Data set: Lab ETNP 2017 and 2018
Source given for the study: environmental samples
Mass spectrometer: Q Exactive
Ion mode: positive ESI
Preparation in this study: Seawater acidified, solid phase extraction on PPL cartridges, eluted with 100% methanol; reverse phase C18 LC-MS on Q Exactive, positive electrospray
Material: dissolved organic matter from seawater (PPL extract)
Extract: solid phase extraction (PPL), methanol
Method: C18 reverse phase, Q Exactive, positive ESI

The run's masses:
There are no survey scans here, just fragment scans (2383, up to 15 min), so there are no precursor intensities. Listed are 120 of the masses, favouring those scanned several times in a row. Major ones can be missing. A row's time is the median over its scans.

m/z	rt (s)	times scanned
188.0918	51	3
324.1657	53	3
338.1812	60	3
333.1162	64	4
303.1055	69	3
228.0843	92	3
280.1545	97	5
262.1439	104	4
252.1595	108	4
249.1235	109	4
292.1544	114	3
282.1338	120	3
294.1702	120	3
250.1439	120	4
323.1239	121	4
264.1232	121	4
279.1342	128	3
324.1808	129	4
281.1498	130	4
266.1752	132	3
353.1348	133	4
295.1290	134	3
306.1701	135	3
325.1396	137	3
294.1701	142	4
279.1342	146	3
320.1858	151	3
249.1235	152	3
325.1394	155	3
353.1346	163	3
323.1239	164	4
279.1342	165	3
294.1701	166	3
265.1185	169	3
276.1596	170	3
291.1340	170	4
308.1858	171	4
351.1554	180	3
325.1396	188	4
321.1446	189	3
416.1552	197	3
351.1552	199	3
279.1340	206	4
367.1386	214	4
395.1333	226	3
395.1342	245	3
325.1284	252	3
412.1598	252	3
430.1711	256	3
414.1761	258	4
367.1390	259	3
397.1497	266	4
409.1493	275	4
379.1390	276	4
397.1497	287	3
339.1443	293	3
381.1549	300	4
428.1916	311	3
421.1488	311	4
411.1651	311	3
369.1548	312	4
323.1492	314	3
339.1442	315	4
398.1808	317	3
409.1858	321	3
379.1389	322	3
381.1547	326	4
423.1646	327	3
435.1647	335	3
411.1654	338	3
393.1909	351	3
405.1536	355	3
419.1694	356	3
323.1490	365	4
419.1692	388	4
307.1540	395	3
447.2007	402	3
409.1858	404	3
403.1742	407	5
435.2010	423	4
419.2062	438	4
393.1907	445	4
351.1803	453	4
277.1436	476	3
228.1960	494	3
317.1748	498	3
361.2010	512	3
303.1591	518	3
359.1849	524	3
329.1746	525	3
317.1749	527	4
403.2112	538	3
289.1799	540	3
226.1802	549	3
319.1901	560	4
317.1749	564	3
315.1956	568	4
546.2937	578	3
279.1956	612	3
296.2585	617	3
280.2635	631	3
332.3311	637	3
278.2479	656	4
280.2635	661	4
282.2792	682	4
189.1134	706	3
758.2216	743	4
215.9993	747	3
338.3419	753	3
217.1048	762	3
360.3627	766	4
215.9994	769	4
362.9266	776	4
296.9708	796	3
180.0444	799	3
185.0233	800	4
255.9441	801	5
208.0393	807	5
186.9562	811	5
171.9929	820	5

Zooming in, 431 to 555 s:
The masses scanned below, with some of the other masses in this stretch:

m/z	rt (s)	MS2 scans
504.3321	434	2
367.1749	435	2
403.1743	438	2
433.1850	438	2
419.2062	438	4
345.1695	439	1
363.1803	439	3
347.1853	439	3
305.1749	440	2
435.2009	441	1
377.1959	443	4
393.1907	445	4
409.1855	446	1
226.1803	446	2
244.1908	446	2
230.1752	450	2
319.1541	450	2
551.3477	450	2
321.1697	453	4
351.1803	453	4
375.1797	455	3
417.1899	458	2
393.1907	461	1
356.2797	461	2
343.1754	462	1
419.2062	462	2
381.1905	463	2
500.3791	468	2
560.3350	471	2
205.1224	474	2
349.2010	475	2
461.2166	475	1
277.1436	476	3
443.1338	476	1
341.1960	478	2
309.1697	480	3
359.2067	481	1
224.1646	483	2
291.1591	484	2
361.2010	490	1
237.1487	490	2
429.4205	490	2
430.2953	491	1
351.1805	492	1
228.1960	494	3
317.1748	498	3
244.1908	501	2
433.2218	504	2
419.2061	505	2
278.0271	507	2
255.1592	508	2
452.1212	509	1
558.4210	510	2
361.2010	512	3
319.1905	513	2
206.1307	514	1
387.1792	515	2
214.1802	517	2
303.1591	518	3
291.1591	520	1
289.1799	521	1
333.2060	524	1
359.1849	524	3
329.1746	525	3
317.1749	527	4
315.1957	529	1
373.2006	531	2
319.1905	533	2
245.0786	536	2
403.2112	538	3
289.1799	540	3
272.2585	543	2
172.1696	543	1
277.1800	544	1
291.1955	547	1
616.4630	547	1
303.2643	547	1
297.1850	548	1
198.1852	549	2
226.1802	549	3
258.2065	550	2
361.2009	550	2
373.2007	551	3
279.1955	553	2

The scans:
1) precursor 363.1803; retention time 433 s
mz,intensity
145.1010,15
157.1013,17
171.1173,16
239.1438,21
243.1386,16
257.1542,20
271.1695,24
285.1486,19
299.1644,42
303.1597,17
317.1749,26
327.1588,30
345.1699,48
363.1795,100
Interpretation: Likely formula C20H26O6 ([M+H]+, ion C20H27O6+). (p = 0.92).
Peak assignments: 363.1795 C20H27O6+ (precursor); 345.1699 C20H25O5+ (H2O lost); 327.1588 C20H23O4+ (2 H2O lost); 317.1749 C19H25O4+ (CH2O2 lost); 303.1597 C18H23O4+ (C2H4O2 lost); 299.1644 C19H23O3+ (CH2O2 + H2O lost); 285.1486 C18H21O3+ (C2H6O3 lost); 271.1695 C18H23O2+ (C2H4O4 lost); 257.1542 C17H21O2+; 243.1386 C16H19O2+; 239.1438 C17H19O+; 171.1173 C13H15+; 157.1013 C12H13+; 145.1010 C11H13+

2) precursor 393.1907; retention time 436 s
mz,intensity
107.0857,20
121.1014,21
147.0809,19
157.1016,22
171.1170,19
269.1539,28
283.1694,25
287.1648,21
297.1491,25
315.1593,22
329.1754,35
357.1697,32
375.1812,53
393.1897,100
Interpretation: Likely formula C21H28O7 ([M+H]+, ion C21H29O7+). (p = 0.87).
Peak assignments: 393.1897 C21H29O7+ (precursor); 375.1812 C21H27O6+ (H2O lost); 357.1697 C21H25O5+ (2 H2O lost); 329.1754 C20H25O4+ (CH2O2 + H2O lost); 315.1593 C19H23O4+ (C2H6O3 lost); 297.1491 C19H21O3+; 287.1648 C18H23O3+; 283.1694 C19H23O2+; 269.1539 C18H21O2+; 171.1170 C13H15+; 157.1016 C12H13+; 147.0809 C10H11O+; 121.1014 C9H13+; 107.0857 C8H11+

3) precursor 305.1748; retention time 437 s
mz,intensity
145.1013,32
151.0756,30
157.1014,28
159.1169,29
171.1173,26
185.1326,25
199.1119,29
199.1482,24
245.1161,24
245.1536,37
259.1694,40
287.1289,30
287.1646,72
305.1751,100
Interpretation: Composition C18H25O4+; not identified further. (p = 1.00).
Peak assignments: 305.1751 C18H25O4+ (precursor); 287.1646 C18H23O3+ (H2O lost); 259.1694 C17H23O2+ (CH2O2 lost); 245.1536 C16H21O2+ (C2H4O2 lost); 199.1482 C15H19+; 199.1119 C14H15O+; 185.1326 C14H17+; 171.1173 C13H15+; 159.1169 C12H15+; 157.1014 C12H13+; 151.0756 C9H11O2+; 145.1013 C11H13+

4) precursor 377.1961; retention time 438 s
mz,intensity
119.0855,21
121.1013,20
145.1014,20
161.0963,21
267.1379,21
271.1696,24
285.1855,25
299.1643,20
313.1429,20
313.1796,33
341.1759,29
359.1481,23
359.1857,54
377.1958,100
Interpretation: Likely formula C21H28O6 ([M+H]+, ion C21H29O6+). (p = 0.95).
Peak assignments: 377.1958 C21H29O6+ (precursor); 359.1857 C21H27O5+ (H2O lost); 341.1759 C21H25O4+ (2 H2O lost); 313.1796 C20H25O3+ (CH2O2 + H2O lost); 313.1429 C19H21O4+; 299.1643 C19H23O3+ (C2H6O3 lost); 285.1855 C19H25O2+ (C2H4O4 lost); 271.1696 C18H23O2+; 267.1379 C18H19O2+; 161.0963 C11H13O+; 145.1014 C11H13+; 121.1013 C9H13+; 119.0855 C9H11+

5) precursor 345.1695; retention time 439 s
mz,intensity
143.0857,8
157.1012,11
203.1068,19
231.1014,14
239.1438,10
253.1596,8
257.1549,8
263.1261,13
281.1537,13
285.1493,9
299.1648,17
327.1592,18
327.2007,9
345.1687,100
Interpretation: Composition C20H25O5+; not identified further. (p = 1.00).
Peak assignments: 345.1687 C20H25O5+ (precursor); 327.1592 C20H23O4+ (H2O lost); 299.1648 C19H23O3+ (CH2O2 lost); 285.1493 C18H21O3+ (C2H4O2 lost); 281.1537 C19H21O2+ (CH2O2 + H2O lost); 253.1596 C18H21O+ (C2H4O4 lost); 239.1438 C17H19O+; 231.1014 C14H15O3+; 203.1068 C13H15O2+; 157.1012 C12H13+; 143.0857 C11H11+

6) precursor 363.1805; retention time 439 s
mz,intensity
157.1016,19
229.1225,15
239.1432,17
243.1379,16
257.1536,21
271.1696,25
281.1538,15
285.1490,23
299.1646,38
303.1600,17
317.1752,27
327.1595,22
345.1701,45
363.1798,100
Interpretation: Likely formula C20H26O6 ([M+H]+, ion C20H27O6+). (p = 0.94).
Peak assignments: 363.1798 C20H27O6+ (precursor); 345.1701 C20H25O5+ (H2O lost); 327.1595 C20H23O4+ (2 H2O lost); 317.1752 C19H25O4+ (CH2O2 lost); 303.1600 C18H23O4+ (C2H4O2 lost); 299.1646 C19H23O3+ (CH2O2 + H2O lost); 285.1490 C18H21O3+ (C2H6O3 lost); 281.1538 C19H21O2+; 271.1696 C18H23O2+ (C2H4O4 lost); 257.1536 C17H21O2+; 243.1379 C16H19O2+; 239.1432 C17H19O+; 229.1225 C15H17O2+; 157.1016 C12H13+

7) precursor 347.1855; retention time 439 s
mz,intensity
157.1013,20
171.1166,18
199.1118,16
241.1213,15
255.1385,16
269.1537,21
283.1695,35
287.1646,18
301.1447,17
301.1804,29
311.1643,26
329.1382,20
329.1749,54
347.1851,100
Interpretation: Composition C20H27O5+; not identified further. (p = 1.00).
Peak assignments: 347.1851 C20H27O5+ (precursor); 329.1749 C20H25O4+ (H2O lost); 311.1643 C20H23O3+ (2 H2O lost); 301.1804 C19H25O3+ (CH2O2 lost); 287.1646 C18H23O3+ (C2H4O2 lost); 283.1695 C19H23O2+ (CH2O2 + H2O lost); 269.1537 C18H21O2+ (C2H6O3 lost); 255.1385 C17H19O2+ (C3H8O3 lost); 199.1118 C14H15O+; 171.1166 C13H15+; 157.1013 C12H13+

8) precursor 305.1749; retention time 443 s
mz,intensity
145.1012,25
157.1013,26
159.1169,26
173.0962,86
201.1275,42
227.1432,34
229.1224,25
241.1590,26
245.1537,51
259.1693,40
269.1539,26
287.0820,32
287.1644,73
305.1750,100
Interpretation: Composition C18H25O4+; not identified further. (p = 1.00).
Peak assignments: 305.1750 C18H25O4+ (precursor); 287.1644 C18H23O3+ (H2O lost); 269.1539 C18H21O2+ (2 H2O lost); 259.1693 C17H23O2+ (CH2O2 lost); 245.1537 C16H21O2+ (C2H4O2 lost); 241.1590 C17H21O+ (CH2O2 + H2O lost); 229.1224 C15H17O2+ (C3H8O2 lost); 227.1432 C16H19O+ (C2H6O3 lost); 201.1275 C14H17O+; 173.0962 C12H13O+; 159.1169 C12H15+; 157.1013 C12H13+; 145.1012 C11H13+

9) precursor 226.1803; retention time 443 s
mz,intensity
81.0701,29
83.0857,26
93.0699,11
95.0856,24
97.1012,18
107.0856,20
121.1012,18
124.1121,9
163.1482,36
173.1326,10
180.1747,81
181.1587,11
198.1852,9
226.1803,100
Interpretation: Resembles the [M+H-H2O]+ spectrum of Brassylic acid (O=C(O)CCCCCCCCCCCC(=O)O, m/z 227.1642); the precursor differs by +HN -O. That gives C13H24NO2+. Reads as O replaced by NH (such as acid to amide). Treat the relationship as a lead only.
Peak assignments: 226.1803 C13H24NO2+ (precursor); 181.1587 C12H21O+ (CH3NO lost); 180.1747 C12H22N+ (CH2O2 lost); 173.1326 C13H17+ (2 H2O + NH3 lost); 163.1482 C12H19+ (CH5NO2 lost); 124.1121 C8H14N+; 121.1012 C9H13+; 107.0856 C8H11+; 97.1012 C7H13+; 95.0856 C7H11+; 93.0699 C7H9+; 83.0857 C6H11+; 81.0701 C6H9+

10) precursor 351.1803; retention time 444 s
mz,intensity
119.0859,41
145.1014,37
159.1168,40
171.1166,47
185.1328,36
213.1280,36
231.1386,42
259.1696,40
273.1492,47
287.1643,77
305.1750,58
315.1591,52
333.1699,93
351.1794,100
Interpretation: Likely formula C19H26O6 ([M+H]+, ion C19H27O6+). (p = 0.92).
Peak assignments: 351.1794 C19H27O6+ (precursor); 333.1699 C19H25O5+ (H2O lost); 315.1591 C19H23O4+ (2 H2O lost); 305.1750 C18H25O4+ (CH2O2 lost); 287.1643 C18H23O3+ (CH2O2 + H2O lost); 273.1492 C17H21O3+ (C2H6O3 lost); 259.1696 C17H23O2+ (C2H4O4 lost); 231.1386 C15H19O2+; 213.1280 C15H17O+; 185.1328 C14H17+; 171.1166 C13H15+; 159.1168 C12H15+; 145.1014 C11H13+; 119.0859 C9H11+

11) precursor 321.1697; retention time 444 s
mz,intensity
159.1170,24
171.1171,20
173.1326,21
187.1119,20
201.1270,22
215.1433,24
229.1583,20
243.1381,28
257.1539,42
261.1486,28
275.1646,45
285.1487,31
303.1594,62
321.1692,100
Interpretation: Likely formula C18H24O5 ([M+H]+, ion C18H25O5+). (p = 0.90).
Peak assignments: 321.1692 C18H25O5+ (precursor); 303.1594 C18H23O4+ (H2O lost); 285.1487 C18H21O3+ (2 H2O lost); 275.1646 C17H23O3+ (CH2O2 lost); 261.1486 C16H21O3+ (C2H4O2 lost); 257.1539 C17H21O2+ (CH2O2 + H2O lost); 243.1381 C16H19O2+ (C2H6O3 lost); 229.1583 C16H21O+ (C2H4O4 lost); 215.1433 C15H19O+; 201.1270 C14H17O+; 187.1119 C13H15O+; 173.1326 C13H17+; 171.1171 C13H15+; 159.1170 C12H15+

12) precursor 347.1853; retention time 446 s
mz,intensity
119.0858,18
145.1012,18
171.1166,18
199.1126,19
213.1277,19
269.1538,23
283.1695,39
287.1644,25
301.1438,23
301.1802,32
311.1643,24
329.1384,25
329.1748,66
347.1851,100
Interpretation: Composition C20H27O5+; not identified further. (p = 1.00).
Peak assignments: 347.1851 C20H27O5+ (precursor); 329.1748 C20H25O4+ (H2O lost); 311.1643 C20H23O3+ (2 H2O lost); 301.1802 C19H25O3+ (CH2O2 lost); 301.1438 C18H21O4+ (C2H6O lost); 287.1644 C18H23O3+ (C2H4O2 lost); 283.1695 C19H23O2+ (CH2O2 + H2O lost); 269.1538 C18H21O2+ (C2H6O3 lost); 213.1277 C15H17O+; 199.1126 C14H15O+; 171.1166 C13H15+; 145.1012 C11H13+; 119.0858 C9H11+

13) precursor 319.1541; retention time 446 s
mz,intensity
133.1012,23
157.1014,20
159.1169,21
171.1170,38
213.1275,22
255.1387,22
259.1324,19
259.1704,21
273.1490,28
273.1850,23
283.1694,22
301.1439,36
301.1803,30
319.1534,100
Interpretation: Composition C18H23O5+; not identified further. (p = 1.00).
Peak assignments: 319.1534 C18H23O5+ (precursor); 301.1439 C18H21O4+ (H2O lost); 273.1490 C17H21O3+ (CH2O2 lost); 259.1324 C16H19O3+ (C2H4O2 lost); 255.1387 C17H19O2+ (CH2O2 + H2O lost); 213.1275 C15H17O+; 171.1170 C13H15+; 159.1169 C12H15+; 157.1014 C12H13+; 133.1012 C10H13+

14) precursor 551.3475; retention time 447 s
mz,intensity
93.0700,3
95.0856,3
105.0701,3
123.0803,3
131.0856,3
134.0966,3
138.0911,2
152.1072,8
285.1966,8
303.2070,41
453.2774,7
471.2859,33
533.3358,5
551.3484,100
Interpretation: Composition C33H47N2O5+; not identified further. (p = 0.97).
Peak assignments: 551.3484 C33H47N2O5+ (precursor); 471.2859 C27H39N2O5+ (C6H8 lost); 303.2070 C18H27N2O2+; 285.1966 C18H25N2O+; 152.1072 C9H14NO+; 138.0911 C8H12NO+; 134.0966 C9H12N+; 131.0856 C10H11+; 123.0803 C8H11O+; 105.0701 C8H9+; 95.0856 C7H11+; 93.0700 C7H9+

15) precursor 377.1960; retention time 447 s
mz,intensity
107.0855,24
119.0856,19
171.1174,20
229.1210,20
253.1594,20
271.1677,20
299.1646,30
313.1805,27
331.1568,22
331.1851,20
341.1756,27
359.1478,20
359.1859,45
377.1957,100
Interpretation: Likely formula C21H28O6 ([M+H]+, ion C21H29O6+). (p = 0.95).
Peak assignments: 377.1957 C21H29O6+ (precursor); 359.1859 C21H27O5+ (H2O lost); 341.1756 C21H25O4+ (2 H2O lost); 313.1805 C20H25O3+ (CH2O2 + H2O lost); 299.1646 C19H23O3+ (C2H6O3 lost); 253.1594 C18H21O+; 171.1174 C13H15+; 119.0856 C9H11+; 107.0855 C8H11+

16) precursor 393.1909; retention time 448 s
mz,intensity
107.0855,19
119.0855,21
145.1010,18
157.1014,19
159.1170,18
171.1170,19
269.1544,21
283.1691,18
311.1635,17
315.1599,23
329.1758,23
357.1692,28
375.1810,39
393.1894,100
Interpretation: Likely formula C21H28O7 ([M+H]+, ion C21H29O7+). (p = 0.85).
Peak assignments: 393.1894 C21H29O7+ (precursor); 375.1810 C21H27O6+ (H2O lost); 357.1692 C21H25O5+ (2 H2O lost); 329.1758 C20H25O4+ (CH2O2 + H2O lost); 315.1599 C19H23O4+ (C2H6O3 lost); 311.1635 C20H23O3+; 283.1691 C19H23O2+; 269.1544 C18H21O2+; 171.1170 C13H15+; 159.1170 C12H15+; 157.1014 C12H13+; 145.1010 C11H13+; 119.0855 C9H11+; 107.0855 C8H11+

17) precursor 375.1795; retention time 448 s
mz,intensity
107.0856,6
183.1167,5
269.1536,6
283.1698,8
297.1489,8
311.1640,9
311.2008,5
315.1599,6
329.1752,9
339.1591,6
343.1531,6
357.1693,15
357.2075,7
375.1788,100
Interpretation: Composition C21H27O6+; not identified further. (p = 1.00).
Peak assignments: 375.1788 C21H27O6+ (precursor); 357.1693 C21H25O5+ (H2O lost); 339.1591 C21H23O4+ (2 H2O lost); 329.1752 C20H25O4+ (CH2O2 lost); 315.1599 C19H23O4+ (C2H4O2 lost); 311.1640 C20H23O3+ (CH2O2 + H2O lost); 297.1489 C19H21O3+ (C2H6O3 lost); 283.1698 C19H23O2+ (C2H4O4 lost); 269.1536 C18H21O2+; 183.1167 C14H15+; 107.0856 C8H11+

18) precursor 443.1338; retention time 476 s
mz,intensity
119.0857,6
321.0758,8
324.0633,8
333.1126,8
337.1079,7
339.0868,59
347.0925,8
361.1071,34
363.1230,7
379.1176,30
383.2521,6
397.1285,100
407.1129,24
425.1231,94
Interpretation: Likely formula C23H22O9 ([M+H]+, ion C23H23O9+). (p = 0.97).
Peak assignments: 425.1231 C23H21O8+ (H2O lost); 407.1129 C23H19O7+ (2 H2O lost); 397.1285 C22H21O7+ (CH2O2 lost); 379.1176 C22H19O6+ (CH2O2 + H2O lost); 363.1230 C22H19O5+ (CH4O4 lost); 361.1071 C22H17O5+; 347.0925 C21H15O5+; 339.0868 C19H15O6+; 337.1079 C20H17O5+; 333.1126 C21H17O4+; 321.0758 C19H13O5+; 119.0857 C9H11+

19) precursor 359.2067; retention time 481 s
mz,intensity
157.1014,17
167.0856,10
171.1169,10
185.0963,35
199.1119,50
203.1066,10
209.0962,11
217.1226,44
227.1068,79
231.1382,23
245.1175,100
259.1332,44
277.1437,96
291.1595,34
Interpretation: Likely formula C18H30O7 ([M+H]+, ion C18H31O7+). (p = 0.94).
Peak assignments: 291.1595 C17H23O4+; 277.1437 C16H21O4+; 259.1332 C16H19O3+; 245.1175 C15H17O3+; 231.1382 C15H19O2+; 227.1068 C15H15O2+; 185.0963 C13H13O+; 171.1169 C13H15+; 167.0856 C13H11+; 157.1014 C12H13+

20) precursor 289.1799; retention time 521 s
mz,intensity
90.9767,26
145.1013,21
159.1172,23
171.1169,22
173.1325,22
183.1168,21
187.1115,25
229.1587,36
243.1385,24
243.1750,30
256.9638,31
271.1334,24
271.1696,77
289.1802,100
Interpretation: Composition C18H25O3+; not identified further. (p = 0.99).
Peak assignments: 289.1802 C18H25O3+ (precursor); 271.1696 C18H23O2+ (H2O lost); 243.1750 C17H23O+ (CH2O2 lost); 243.1385 C16H19O2+ (C2H6O lost); 229.1587 C16H21O+ (C2H4O2 lost); 187.1115 C13H15O+; 183.1168 C14H15+; 173.1325 C13H17+; 171.1169 C13H15+; 159.1172 C12H15+; 145.1013 C11H13+
Chance of each structure for C18H24O3 [M+H]+: Hynapene B, CC1=C(C=CC=CC(=O)O)C2C(C)CC(C)CC2CC1=O: 0.06; CC(=O)C=CC=C(C)C=CC1=C(C)C(=O)C(O)CC1(C)C: 0.04; something else: 0.90

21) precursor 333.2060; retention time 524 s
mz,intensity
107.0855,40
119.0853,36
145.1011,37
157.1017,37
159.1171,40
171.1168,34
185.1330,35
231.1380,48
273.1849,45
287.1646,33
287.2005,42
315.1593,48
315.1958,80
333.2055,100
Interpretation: Composition C20H29O4+; not identified further. (p = 1.00).
Peak assignments: 333.2055 C20H29O4+ (precursor); 315.1958 C20H27O3+ (H2O lost); 287.2005 C19H27O2+ (CH2O2 lost); 287.1646 C18H23O3+ (C2H6O lost); 273.1849 C18H25O2+ (C2H4O2 lost); 231.1380 C15H19O2+; 185.1330 C14H17+; 171.1168 C13H15+; 159.1171 C12H15+; 157.1017 C12H13+; 145.1011 C11H13+; 119.0853 C9H11+; 107.0855 C8H11+

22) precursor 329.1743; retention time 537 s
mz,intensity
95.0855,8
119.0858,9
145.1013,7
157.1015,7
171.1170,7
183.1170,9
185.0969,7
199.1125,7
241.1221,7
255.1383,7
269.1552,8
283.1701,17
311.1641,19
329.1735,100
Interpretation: Composition C20H25O4+; not identified further. (p = 1.00).
Peak assignments: 329.1735 C20H25O4+ (precursor); 311.1641 C20H23O3+ (H2O lost); 283.1701 C19H23O2+ (CH2O2 lost); 255.1383 C17H19O2+ (C3H6O2 lost); 241.1221 C16H17O2+ (C4H8O2 lost); 199.1125 C14H15O+; 185.0969 C13H13O+; 183.1170 C14H15+; 171.1170 C13H15+; 157.1015 C12H13+; 145.1013 C11H13+; 119.0858 C9H11+; 95.0855 C7H11+

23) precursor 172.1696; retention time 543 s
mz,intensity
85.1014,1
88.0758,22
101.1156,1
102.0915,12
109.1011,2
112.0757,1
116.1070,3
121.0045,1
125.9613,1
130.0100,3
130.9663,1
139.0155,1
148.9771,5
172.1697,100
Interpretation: Likely formula C10H21NO ([M+H]+, ion C10H22NO+). (p = 0.96).
Peak assignments: 172.1697 C10H22NO+ (precursor); 116.1070 C6H14NO+ (C4H8 lost); 109.1011 C8H13+; 102.0915 C5H12NO+ (C5H10 lost); 88.0758 C4H10NO+ (C6H12 lost); 85.1014 C6H13+ (C4H9NO lost)
Chance of each structure for C10H21NO [M+H]+: Decanamide, CCCCCCCCCC(N)=O: 0.12; N,N-Dimethyloctanamide, CCCCCCCC(=O)N(C)C: 0.07; something else: 0.81

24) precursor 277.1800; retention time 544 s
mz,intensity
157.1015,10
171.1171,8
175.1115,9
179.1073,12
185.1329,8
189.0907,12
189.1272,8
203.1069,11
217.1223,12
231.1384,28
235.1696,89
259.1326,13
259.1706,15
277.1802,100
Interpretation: Composition C17H25O3+; not identified further. (p = 0.99).
Peak assignments: 277.1802 C17H25O3+ (precursor); 235.1696 C15H23O2+ (C2H2O lost); 231.1384 C15H19O2+ (C2H6O lost); 217.1223 C14H17O2+ (C3H8O lost); 203.1069 C13H15O2+ (C4H10O lost); 189.1272 C13H17O+ (C4H8O2 lost); 189.0907 C12H13O2+ (C5H12O lost); 185.1329 C14H17+ (C3H8O3 lost); 179.1073 C11H15O2+ (C6H10O lost); 175.1115 C12H15O+; 171.1171 C13H15+; 157.1015 C12H13+

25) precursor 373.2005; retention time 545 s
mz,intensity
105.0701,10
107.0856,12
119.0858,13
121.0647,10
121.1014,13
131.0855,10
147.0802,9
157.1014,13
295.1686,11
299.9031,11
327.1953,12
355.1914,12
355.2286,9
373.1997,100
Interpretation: Composition C22H29O5+; not identified further. (p = 1.00).
Peak assignments: 373.1997 C22H29O5+ (precursor); 355.1914 C22H27O4+ (H2O lost); 327.1953 C21H27O3+ (CH2O2 lost); 295.1686 C20H23O2+ (C2H6O3 lost); 157.1014 C12H13+; 147.0802 C10H11O+; 131.0855 C10H11+; 121.1014 C9H13+; 121.0647 C8H9O+; 119.0858 C9H11+; 107.0856 C8H11+; 105.0701 C8H9+

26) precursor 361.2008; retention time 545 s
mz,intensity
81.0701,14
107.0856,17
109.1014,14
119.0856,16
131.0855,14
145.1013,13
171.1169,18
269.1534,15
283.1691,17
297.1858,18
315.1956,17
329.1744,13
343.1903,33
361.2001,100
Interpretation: Composition C21H29O5+; not identified further. (p = 0.99).
Peak assignments: 361.2001 C21H29O5+ (precursor); 343.1903 C21H27O4+ (H2O lost); 329.1744 C20H25O4+ (CH4O lost); 315.1956 C20H27O3+ (CH2O2 lost); 297.1858 C20H25O2+ (CH2O2 + H2O lost); 283.1691 C19H23O2+ (C2H6O3 lost); 269.1534 C18H21O2+ (C3H8O3 lost); 171.1169 C13H15+; 145.1013 C11H13+; 131.0855 C10H11+; 119.0856 C9H11+; 109.1014 C8H13+; 107.0856 C8H11+; 81.0701 C6H9+

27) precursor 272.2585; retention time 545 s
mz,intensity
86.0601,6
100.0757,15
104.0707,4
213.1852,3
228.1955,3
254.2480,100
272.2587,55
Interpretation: Likely formula C16H33NO2 ([M+H]+, ion C16H34NO2+). (p = 0.80).
Peak assignments: 272.2587 C16H34NO2+ (precursor); 254.2480 C16H32NO+ (H2O lost); 104.0707 C4H10NO2+; 100.0757 C5H10NO+; 86.0601 C4H8NO+
Chance of each structure for C16H33NO2 [M+H]+: CCCCCCCCCCCCN1CCOC(O)C1 (in silico): 0.11; something else: 0.89

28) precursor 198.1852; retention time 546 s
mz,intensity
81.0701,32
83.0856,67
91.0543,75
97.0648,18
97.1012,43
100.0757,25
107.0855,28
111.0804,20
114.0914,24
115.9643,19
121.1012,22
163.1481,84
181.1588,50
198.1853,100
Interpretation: Composition C12H24NO+; not identified further. (p = 1.00).
Peak assignments: 198.1853 C12H24NO+ (precursor); 181.1588 C12H21O+ (NH3 lost); 163.1481 C12H19+ (H2O + NH3 lost); 121.1012 C9H13+; 114.0914 C6H12NO+ (C6H12 lost); 111.0804 C7H11O+ (C5H13N lost); 107.0855 C8H11+; 100.0757 C5H10NO+ (C7H14 lost); 97.1012 C7H13+; 97.0648 C6H9O+; 91.0543 C7H7+; 83.0856 C6H11+; 81.0701 C6H9+

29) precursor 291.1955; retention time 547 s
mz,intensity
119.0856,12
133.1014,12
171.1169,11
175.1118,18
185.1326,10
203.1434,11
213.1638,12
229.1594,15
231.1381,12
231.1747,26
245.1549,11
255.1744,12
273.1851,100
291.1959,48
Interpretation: Likely formula C18H26O3 ([M+H]+, ion C18H27O3+). (p = 0.96).
Peak assignments: 291.1959 C18H27O3+ (precursor); 273.1851 C18H25O2+ (H2O lost); 255.1744 C18H23O+ (2 H2O lost); 231.1747 C16H23O+ (C2H4O2 lost); 231.1381 C15H19O2+ (C3H8O lost); 229.1594 C16H21O+ (C2H6O2 lost); 213.1638 C16H21+ (C2H6O3 lost); 203.1434 C14H19O+ (C4H8O2 lost); 185.1326 C14H17+; 175.1118 C12H15O+; 171.1169 C13H15+; 133.1014 C10H13+; 119.0856 C9H11+

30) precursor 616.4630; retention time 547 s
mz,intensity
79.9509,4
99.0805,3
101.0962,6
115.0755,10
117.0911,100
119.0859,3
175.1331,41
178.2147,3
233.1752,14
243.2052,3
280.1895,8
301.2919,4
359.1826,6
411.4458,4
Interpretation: [M+NH4]+ of C30H62O11: PPG (10), CC(O)COC(C)COC(C)COC(C)COC(C)COC(C)COC(C)COC(C)COC(C)COC(C)CO, or an isomer much like it. (p = 0.92).
Peak assignments: 233.1752 C12H25O4+; 175.1331 C9H19O3+; 117.0911 C6H13O2+; 115.0755 C6H11O2+; 101.0962 C6H13O+
Chance of each structure for C30H62O11 [M+NH4]+: PPG (10), CC(O)COC(C)COC(C)COC(C)COC(C)COC(C)COC(C)COC(C)COC(C)COC(C)CO: 0.47; CC(O)COC(C)COC(C)COC(C)COC(C)COCC(C)OCC(C)OCC(C)OCC(C)OCC(C)O: 0.10; something else: 0.43

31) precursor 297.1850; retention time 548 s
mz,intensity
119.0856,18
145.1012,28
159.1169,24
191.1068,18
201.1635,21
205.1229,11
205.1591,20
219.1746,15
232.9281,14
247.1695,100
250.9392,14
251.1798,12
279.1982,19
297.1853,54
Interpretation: Composition C20H25O2+; not identified further. (p = 1.00).
Peak assignments: 297.1853 C20H25O2+ (precursor); 251.1798 C19H23+ (CH2O2 lost); 247.1695 C16H23O2+ (C4H2 lost); 205.1591 C14H21O+ (C6H4O lost); 205.1229 C13H17O2+ (C7H8 lost); 201.1635 C15H21+ (C5H4O2 lost); 191.1068 C12H15O2+; 159.1169 C12H15+; 145.1012 C11H13+; 119.0856 C9H11+

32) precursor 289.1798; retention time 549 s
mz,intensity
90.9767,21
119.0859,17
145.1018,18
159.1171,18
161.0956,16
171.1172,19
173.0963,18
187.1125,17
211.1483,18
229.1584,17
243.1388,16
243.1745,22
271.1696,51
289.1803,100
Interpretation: Composition C18H25O3+; not identified further. (p = 0.98).
Peak assignments: 289.1803 C18H25O3+ (precursor); 271.1696 C18H23O2+ (H2O lost); 243.1745 C17H23O+ (CH2O2 lost); 243.1388 C16H19O2+ (C2H6O lost); 229.1584 C16H21O+ (C2H4O2 lost); 211.1483 C16H19+ (C2H6O3 lost); 187.1125 C13H15O+; 173.0963 C12H13O+; 171.1172 C13H15+; 161.0956 C11H13O+; 159.1171 C12H15+; 145.1018 C11H13+; 119.0859 C9H11+
Chance of each structure for C18H24O3 [M+H]+: CC(=O)C=CC=C(C)C=CC1=C(C)C(=O)C(O)CC1(C)C: 0.15; Hynapene B, CC1=C(C=CC=CC(=O)O)C2C(C)CC(C)CC2CC1=O: 0.03; something else: 0.82

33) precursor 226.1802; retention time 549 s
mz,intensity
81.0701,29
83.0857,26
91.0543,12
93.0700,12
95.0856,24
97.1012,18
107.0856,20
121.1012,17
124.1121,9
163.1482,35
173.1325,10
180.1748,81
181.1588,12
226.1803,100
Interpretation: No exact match. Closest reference: Brassylic acid, O=C(O)CCCCCCCCCCCC(=O)O ([M+H-H2O]+ 227.1642), shifted by -0.9840 (+HN -O). That gives C13H24NO2+. Probably O replaced by NH (such as acid to amide); the site is not known. The formula is firmer than the structure.
Peak assignments: 226.1803 C13H24NO2+ (precursor); 181.1588 C12H21O+ (CH3NO lost); 180.1748 C12H22N+ (CH2O2 lost); 173.1325 C13H17+ (2 H2O + NH3 lost); 163.1482 C12H19+ (CH5NO2 lost); 124.1121 C8H14N+; 121.1012 C9H13+; 107.0856 C8H11+; 97.1012 C7H13+; 95.0856 C7H11+; 93.0700 C7H9+; 91.0543 C7H7+; 83.0857 C6H11+; 81.0701 C6H9+

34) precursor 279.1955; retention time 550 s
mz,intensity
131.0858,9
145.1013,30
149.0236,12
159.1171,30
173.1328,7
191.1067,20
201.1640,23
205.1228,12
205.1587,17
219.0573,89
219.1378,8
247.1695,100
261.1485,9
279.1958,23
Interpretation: Composition C17H27O3+; not identified further. (p = 0.99).
Peak assignments: 279.1958 C17H27O3+ (precursor); 247.1695 C16H23O2+ (CH4O lost); 219.1378 C14H19O2+ (C3H8O lost); 205.1587 C14H21O+ (C3H6O2 lost); 205.1228 C13H17O2+ (C4H10O lost); 201.1640 C15H21+ (C2H6O3 lost); 191.1067 C12H15O2+ (C5H12O lost); 173.1328 C13H17+; 159.1171 C12H15+; 145.1013 C11H13+; 131.0858 C10H11+

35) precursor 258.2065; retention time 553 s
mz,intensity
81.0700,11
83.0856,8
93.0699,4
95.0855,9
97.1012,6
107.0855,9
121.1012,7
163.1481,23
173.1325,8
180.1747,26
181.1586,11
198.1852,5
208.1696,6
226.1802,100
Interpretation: Composition C14H28NO3+; not identified further. (p = 1.00).
Peak assignments: 226.1802 C13H24NO2+ (CH4O lost); 208.1696 C13H22NO+; 198.1852 C12H24NO+ (C2H4O2 lost); 181.1586 C12H21O+ (C2H7NO2 lost); 180.1747 C12H22N+ (C2H6O3 lost); 173.1325 C13H17+; 163.1481 C12H19+; 121.1012 C9H13+; 107.0855 C8H11+; 97.1012 C7H13+; 95.0855 C7H11+; 93.0699 C7H9+; 83.0856 C6H11+; 81.0700 C6H9+

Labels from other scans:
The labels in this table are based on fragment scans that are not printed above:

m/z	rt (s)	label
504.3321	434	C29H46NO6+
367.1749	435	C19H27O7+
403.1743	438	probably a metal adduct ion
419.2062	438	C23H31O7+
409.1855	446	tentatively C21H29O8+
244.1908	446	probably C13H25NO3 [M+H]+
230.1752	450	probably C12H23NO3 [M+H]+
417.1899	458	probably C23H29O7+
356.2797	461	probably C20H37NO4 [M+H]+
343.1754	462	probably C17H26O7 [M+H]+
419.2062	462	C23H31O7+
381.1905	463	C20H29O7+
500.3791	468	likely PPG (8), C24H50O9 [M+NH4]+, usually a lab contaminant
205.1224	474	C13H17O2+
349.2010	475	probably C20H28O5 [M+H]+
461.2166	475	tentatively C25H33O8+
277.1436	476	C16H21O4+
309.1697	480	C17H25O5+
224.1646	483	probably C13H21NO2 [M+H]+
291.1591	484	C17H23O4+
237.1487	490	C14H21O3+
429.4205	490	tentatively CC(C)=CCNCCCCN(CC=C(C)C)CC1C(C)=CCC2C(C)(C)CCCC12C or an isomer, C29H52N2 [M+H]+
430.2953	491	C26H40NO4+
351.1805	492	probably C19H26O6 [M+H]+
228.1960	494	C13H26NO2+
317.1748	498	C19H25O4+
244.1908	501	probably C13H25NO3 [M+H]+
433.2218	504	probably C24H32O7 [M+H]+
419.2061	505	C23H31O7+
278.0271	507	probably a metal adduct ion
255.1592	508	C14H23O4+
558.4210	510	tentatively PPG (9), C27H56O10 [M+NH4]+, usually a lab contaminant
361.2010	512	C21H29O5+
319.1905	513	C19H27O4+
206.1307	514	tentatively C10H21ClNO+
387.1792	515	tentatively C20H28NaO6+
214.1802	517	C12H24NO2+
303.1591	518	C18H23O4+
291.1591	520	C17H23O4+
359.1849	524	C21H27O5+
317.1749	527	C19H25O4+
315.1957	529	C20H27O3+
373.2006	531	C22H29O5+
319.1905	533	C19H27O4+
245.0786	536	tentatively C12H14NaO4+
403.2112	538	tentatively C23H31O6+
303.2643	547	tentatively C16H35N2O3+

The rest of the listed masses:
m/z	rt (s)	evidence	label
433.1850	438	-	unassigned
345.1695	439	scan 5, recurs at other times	C20H25O5+ (perhaps background, or a peak's tail)
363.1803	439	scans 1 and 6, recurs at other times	probably C20H26O6 [M+H]+ (perhaps background, or a peak's tail)
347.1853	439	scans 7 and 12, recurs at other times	C20H27O5+ (perhaps background, or a peak's tail)
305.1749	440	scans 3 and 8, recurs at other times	C18H25O4+ (perhaps background, or a peak's tail)
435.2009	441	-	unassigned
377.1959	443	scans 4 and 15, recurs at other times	probably C21H28O6 [M+H]+ (perhaps background, or a peak's tail)
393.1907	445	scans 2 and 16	probably C21H28O7 [M+H]+
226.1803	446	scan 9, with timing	probably [M+H-H2O]+ of the molecule that gives 244.1908 (C13H25NO3)
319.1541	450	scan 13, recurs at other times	C18H23O5+ (perhaps background, or a peak's tail)
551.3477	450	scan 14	C33H47N2O5+
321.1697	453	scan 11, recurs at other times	probably C18H24O5 [M+H]+ (perhaps background, or a peak's tail)
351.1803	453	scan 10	probably C19H26O6 [M+H]+
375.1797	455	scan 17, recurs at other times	C21H27O6+ (perhaps background, or a peak's tail)
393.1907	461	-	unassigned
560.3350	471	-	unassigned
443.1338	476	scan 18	probably C23H22O9 [M+H]+
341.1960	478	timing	probably [M+H-H2O]+ of the molecule that gives 359.2067 (C18H30O7)
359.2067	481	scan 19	probably C18H30O7 [M+H]+
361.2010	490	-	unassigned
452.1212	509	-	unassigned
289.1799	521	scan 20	C18H25O3+
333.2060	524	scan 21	C20H29O4+
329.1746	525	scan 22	C20H25O4+
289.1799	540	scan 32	C18H25O3+
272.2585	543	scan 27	probably C16H33NO2 [M+H]+
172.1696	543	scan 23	probably C10H21NO [M+H]+
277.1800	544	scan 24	C17H25O3+
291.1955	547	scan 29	probably C18H26O3 [M+H]+
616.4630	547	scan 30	PPG (10) or an isomer, C30H62O11 [M+NH4]+, usually a lab contaminant
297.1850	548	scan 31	C20H25O2+
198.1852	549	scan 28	C12H24NO+
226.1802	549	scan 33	C13H24NO2+
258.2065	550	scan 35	C14H28NO3+
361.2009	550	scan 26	C21H29O5+
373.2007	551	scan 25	C22H29O5+
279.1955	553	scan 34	C17H27O3+

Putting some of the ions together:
- At 446 s, 2 masses probably come from one molecule, C13H25NO3: 244.1908 [M+H]+ and 226.1803 [M+H-H2O]+.
- At 481 s, 2 masses probably come from one molecule, C18H30O7: 359.2067 [M+H]+ and 341.1960 [M+H-H2O]+.